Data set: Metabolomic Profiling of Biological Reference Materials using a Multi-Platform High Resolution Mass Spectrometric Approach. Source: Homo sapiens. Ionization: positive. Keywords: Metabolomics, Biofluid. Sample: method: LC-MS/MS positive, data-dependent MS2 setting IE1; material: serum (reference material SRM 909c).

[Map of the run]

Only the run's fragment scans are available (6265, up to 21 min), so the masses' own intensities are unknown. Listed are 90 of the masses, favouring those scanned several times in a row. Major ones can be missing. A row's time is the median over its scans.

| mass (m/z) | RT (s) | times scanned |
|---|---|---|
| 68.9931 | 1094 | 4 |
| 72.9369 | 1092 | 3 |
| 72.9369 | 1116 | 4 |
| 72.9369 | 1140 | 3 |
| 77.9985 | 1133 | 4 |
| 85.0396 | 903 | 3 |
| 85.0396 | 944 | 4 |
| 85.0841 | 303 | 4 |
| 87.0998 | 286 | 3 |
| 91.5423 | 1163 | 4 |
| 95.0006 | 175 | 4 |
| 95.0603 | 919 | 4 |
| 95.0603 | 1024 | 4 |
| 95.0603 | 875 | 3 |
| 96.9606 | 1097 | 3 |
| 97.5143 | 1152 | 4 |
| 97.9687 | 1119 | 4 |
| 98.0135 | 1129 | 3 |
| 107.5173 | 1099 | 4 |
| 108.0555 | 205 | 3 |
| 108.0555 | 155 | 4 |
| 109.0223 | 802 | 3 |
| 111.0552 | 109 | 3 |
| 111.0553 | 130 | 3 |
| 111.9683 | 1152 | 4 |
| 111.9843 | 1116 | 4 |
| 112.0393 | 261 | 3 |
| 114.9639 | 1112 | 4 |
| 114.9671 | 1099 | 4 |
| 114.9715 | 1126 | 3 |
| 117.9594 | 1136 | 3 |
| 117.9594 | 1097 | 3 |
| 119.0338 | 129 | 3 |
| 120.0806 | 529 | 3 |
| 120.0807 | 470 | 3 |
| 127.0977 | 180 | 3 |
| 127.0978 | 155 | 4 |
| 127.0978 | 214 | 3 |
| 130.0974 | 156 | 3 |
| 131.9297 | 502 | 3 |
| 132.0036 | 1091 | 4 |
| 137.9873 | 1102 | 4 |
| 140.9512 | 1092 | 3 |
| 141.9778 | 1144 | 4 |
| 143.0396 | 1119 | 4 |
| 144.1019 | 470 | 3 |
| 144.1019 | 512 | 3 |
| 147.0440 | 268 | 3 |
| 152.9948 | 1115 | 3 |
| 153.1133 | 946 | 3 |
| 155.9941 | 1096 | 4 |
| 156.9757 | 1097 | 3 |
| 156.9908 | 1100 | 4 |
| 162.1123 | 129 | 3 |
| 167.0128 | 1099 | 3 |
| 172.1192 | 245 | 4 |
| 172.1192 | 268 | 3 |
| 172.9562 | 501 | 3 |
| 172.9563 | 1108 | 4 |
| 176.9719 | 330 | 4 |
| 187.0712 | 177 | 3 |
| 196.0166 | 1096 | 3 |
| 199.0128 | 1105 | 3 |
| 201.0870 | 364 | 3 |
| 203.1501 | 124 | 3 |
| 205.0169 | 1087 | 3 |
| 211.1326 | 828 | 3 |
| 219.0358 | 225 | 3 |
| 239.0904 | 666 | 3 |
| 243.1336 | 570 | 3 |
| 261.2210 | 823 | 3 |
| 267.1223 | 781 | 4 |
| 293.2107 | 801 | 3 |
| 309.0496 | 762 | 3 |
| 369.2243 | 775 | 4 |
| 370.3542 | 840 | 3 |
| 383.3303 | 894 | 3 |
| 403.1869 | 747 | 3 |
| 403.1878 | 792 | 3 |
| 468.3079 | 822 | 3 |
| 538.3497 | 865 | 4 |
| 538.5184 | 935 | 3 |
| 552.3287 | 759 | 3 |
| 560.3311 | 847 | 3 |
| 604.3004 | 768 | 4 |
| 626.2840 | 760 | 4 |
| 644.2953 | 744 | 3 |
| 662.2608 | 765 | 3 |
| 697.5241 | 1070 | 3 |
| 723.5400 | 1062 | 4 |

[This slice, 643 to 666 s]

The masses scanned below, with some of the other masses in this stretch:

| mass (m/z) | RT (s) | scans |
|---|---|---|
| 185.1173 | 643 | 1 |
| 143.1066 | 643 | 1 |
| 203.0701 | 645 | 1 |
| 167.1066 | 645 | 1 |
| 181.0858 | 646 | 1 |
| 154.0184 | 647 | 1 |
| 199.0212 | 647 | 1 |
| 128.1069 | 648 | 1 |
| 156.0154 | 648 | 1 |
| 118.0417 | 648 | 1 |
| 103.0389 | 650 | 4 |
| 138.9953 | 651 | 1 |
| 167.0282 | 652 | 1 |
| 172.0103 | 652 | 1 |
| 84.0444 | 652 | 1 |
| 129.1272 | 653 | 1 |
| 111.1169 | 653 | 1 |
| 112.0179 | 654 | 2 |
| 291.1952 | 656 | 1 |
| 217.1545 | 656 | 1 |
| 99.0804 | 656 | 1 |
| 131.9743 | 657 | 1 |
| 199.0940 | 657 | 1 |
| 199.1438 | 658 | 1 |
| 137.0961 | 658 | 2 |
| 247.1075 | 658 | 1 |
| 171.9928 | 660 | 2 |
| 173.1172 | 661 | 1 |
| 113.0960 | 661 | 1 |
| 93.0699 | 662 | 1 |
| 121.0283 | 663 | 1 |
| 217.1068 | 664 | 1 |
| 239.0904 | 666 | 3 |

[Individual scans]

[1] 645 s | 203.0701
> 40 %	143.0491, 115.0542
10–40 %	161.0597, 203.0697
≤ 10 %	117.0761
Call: Ion formula C12H11O3+; adduct and structure open. (p = 1.00).
Annotated peaks: 203.0697: C12H11O3+ (precursor); 161.0597: C10H9O2+ loss of C2H2O; 143.0491: C10H7O+ loss of C2H4O2; 115.0542: C9H7+ loss of C3H4O3

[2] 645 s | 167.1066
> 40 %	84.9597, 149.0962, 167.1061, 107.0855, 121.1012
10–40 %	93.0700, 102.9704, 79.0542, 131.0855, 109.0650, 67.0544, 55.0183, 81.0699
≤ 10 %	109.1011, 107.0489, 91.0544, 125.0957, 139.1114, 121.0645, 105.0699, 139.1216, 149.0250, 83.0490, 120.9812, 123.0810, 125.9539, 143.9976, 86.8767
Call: Ion formula C10H15O2+; adduct and structure open. (p = 1.00).
Annotated peaks: 167.1061: C10H15O2+ (precursor); 149.0962: C10H13O+ loss of H2O; 139.1114: C9H15O+ loss of CO; 131.0855: C10H11+ loss of 2 H2O; 125.0957: C8H13O+ loss of C2H2O; 123.0810: C8H11O+ loss of C2H4O; 121.1012: C9H13+ loss of CH2O2; 121.0645: C8H9O+ loss of C2H6O; 109.1011: C8H13+ loss of C2H2O2; 109.0650: C7H9O+ loss of C3H6O; 107.0855: C8H11+ loss of C2H4O2; 107.0489: C7H7O+ loss of C3H8O; 105.0699: C8H9+ loss of C2H6O2; 93.0700: C7H9+ loss of C3H6O2; 91.0544: C7H7+ loss of C3H8O2; 83.0490: C5H7O+ loss of C5H8O; 81.0699: C6H9+ loss of C4H6O2; 79.0542: C6H7+ loss of C4H8O2; 67.0544: C5H7+; 55.0183: C3H3O+

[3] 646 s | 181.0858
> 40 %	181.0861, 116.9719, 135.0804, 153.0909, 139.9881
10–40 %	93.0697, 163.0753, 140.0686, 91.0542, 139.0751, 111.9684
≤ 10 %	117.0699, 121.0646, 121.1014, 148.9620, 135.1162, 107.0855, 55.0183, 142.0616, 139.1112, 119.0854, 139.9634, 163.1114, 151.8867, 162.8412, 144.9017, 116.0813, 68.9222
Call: Ion formula C10H13O3+; adduct and structure open. (p = 1.00).
Annotated peaks: 181.0861: C10H13O3+ (precursor); 163.0753: C10H11O2+ loss of H2O; 153.0909: C9H13O2+ loss of CO; 139.0751: C8H11O2+ loss of C2H2O; 135.0804: C9H11O+ loss of CH2O2; 121.0646: C8H9O+ loss of C2H4O2; 119.0854: C9H11+ loss of CH2O3; 117.0699: C9H9+ loss of CH2O2 + H2O; 107.0855: C8H11+ loss of C2H2O3; 93.0697: C7H9+ loss of C3H4O3; 91.0542: C7H7+ loss of C3H6O3; 55.0183: C3H3O+

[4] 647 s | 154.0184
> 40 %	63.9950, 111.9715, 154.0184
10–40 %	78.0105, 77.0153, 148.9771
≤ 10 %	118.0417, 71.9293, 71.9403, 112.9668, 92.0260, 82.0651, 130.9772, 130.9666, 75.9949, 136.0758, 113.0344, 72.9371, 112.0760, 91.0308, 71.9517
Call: Ion formula probably C5H10Cl2N+. (p = 0.65).
Annotated peaks: 154.0184: C5H10Cl2N+ (precursor); 118.0417: C5H9ClN+ loss of HCl; 111.9715: C2H4Cl2N+ loss of C3H6; 92.0260: C3H7ClN+ loss of C2H3Cl; 78.0105: C2H5ClN+ loss of C3H5Cl; 77.0153: C3H6Cl+ loss of C2H4ClN; 75.9949: C2H3ClN+ loss of C3H7Cl; 63.9950: CH3ClN+ loss of C4H7Cl
Possible structures for C5H9Cl2N [M+H]+ (probability): C=CCN(Cl)CCCl (in silico), p=0.11; N,N-bis(chloromethyl)prop-2-en-1-amine, C=CCN(CCl)CCl, p=0.04; other, p=0.85

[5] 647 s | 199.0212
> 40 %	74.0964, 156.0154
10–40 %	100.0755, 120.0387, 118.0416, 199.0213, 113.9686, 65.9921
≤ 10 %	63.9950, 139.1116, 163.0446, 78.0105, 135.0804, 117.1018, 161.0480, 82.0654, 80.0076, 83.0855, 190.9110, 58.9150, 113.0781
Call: Ion formula probably C6H8NaO6+. This spectrum alone may not be enough to confirm it. Much of the strong signal is not assigned to this ion.

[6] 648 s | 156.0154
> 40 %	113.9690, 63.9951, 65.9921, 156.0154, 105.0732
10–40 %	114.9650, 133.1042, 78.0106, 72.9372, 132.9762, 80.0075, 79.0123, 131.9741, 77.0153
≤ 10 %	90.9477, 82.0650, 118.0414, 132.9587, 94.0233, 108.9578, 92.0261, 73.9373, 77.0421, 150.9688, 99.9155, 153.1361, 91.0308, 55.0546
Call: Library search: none. No confident formula. Neutral losses: C3H6 to 113.9690.

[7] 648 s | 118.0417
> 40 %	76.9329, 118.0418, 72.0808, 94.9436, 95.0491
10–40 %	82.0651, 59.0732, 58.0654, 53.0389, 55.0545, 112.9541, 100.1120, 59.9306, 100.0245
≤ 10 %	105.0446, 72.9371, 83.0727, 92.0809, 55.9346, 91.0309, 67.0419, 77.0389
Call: Ion formula probably C5H9ClN+. May be an in-source fragment.

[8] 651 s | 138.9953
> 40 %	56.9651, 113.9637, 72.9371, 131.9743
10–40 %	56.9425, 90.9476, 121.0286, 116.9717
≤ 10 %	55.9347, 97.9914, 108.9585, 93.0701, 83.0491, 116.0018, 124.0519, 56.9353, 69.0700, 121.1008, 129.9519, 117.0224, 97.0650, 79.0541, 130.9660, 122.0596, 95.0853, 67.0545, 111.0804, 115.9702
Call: Reads as inorganic or metal-containing ion. (p = 0.80)

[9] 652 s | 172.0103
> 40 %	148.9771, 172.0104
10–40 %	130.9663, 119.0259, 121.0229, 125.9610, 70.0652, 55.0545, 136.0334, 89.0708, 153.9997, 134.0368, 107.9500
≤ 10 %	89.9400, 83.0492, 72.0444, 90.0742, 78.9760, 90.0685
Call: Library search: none. No confident formula. Neutral losses: H2O to 153.9997, HCl to 136.0334.

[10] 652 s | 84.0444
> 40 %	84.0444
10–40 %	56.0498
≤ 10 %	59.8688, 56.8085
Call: C4H6NO+; most likely C4H5NO as [M+H]+. No structure assigned. A better scan would help confirm this. (p = 0.85).
Annotated peaks: 84.0444: C4H6NO+ (precursor); 56.0498: C3H6N+ loss of CO
Possible structures for C4H5NO [M+H]+ (probability): 3-methylideneazetidin-2-one, C=C1CNC1=O, p=0.06; allyl isocyanate, C=CCN=C=O, p=0.03; 3-ethenylaziridin-2-one, C=CC1NC1=O, p=0.03; other, p=0.88

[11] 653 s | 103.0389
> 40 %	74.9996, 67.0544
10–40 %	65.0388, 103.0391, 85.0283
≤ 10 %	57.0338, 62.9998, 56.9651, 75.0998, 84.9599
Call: C4H7O3+; most likely C4H6O3 as [M+H]+. No structure assigned. Much of the strong signal is not assigned to this ion.

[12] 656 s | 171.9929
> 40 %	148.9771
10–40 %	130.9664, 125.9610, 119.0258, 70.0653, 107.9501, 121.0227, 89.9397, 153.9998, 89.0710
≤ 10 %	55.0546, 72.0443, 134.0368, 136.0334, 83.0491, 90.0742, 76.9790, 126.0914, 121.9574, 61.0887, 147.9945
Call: Probably not a sample metabolite as such: iron adduct ion, FeC4H8N2O2+. (p = 0.82)

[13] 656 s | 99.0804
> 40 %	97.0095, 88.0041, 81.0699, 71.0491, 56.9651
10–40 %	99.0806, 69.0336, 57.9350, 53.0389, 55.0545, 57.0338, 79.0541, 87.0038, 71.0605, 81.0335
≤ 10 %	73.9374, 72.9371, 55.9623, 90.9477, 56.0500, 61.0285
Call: C6H11O+; most likely C6H10O as [M+H]+. No structure assigned.

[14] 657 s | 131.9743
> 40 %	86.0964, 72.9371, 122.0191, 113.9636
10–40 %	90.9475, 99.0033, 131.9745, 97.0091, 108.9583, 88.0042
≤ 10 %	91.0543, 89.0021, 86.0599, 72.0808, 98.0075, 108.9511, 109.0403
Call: Probably not a sample metabolite as such: iron adduct ion, FeC2H6NO2+. (p = 0.97)

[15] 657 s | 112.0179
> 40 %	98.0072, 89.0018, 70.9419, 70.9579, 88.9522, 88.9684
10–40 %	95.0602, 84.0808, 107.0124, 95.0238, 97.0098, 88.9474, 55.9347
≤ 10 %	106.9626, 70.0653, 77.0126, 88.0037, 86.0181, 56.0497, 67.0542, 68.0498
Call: Reads as inorganic or metal-containing ion. (p = 0.80)

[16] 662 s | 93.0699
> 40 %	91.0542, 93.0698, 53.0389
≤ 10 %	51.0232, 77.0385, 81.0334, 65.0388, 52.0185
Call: Ion formula C7H9+; adduct and structure open.

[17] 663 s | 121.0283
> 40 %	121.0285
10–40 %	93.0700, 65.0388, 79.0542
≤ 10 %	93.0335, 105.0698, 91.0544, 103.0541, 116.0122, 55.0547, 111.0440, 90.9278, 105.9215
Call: Ion formula C7H5O2+; adduct and structure open.

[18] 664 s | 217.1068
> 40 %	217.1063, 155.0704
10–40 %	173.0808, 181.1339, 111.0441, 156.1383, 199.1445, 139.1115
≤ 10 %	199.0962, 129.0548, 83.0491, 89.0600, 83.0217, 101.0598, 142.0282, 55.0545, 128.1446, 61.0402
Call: C10H17O5+; most likely C10H16O5 as [M+H]+. No structure assigned. (p = 0.76).
Annotated peaks: 217.1063: C10H17O5+ (precursor); 199.0962: C10H15O4+ loss of H2O; 173.0808: C8H13O4+ loss of C2H4O; 155.0704: C8H11O3+ loss of C2H6O2; 139.1115: C9H15O+ loss of CH2O4; 129.0548: C6H9O3+ loss of C4H8O2; 111.0441: C6H7O2+; 101.0598: C5H9O2+; 89.0600: C4H9O2+; 83.0491: C5H7O+; 55.0545: C4H7+

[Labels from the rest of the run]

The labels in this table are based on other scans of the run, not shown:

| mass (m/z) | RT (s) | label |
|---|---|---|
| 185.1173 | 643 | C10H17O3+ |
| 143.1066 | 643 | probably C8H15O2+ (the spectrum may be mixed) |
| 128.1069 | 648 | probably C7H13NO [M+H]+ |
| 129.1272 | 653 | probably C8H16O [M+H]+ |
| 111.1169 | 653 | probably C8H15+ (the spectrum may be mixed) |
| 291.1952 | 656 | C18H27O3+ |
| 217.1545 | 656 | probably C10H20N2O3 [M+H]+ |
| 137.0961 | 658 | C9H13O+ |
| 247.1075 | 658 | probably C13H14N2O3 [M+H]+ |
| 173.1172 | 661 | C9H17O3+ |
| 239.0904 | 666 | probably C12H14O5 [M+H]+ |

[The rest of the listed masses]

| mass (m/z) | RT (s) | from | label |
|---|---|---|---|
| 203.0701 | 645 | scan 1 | C12H11O3+ |
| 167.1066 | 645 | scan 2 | C10H15O2+ |
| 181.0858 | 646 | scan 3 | C10H13O3+ |
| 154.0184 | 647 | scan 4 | tentatively C5H10Cl2N+ |
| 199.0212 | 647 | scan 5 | tentatively C6H8NaO6+ (the spectrum may be mixed) |
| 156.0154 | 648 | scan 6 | unknown |
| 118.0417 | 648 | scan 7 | tentatively C5H9ClN+ |
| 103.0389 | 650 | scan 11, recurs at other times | probably C4H6O3 [M+H]+ (the spectrum may be mixed) (perhaps background, or a peak's tail) |
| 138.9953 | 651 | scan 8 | probably an inorganic or metal-containing ion |
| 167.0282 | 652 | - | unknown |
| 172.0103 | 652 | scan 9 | unknown |
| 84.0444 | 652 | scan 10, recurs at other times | probably C4H5NO [M+H]+ (perhaps background, or a peak's tail) |
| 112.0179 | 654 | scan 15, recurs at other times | probably an inorganic or metal-containing ion (perhaps background, or a peak's tail) |
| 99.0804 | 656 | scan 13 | probably C6H10O [M+H]+ |
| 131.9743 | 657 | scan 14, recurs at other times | probably an iron adduct ion (perhaps background, or a peak's tail) |
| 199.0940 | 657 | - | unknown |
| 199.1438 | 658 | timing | probably [M+H-H2O]+ of the molecule that gives 217.1545 (C10H20N2O3) |
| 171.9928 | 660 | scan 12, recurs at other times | probably an iron adduct ion (perhaps background, or a peak's tail) |
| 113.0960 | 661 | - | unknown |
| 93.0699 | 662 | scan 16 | probably C7H9+ |
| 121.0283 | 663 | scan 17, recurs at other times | probably C7H5O2+ (perhaps background, or a peak's tail) |
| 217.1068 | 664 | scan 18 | probably C10H16O5 [M+H]+ |

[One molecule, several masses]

- At 656 s, 2 masses probably come from one molecule, C10H20N2O3: 217.1545 [M+H]+ and 199.1438 [M+H-H2O]+.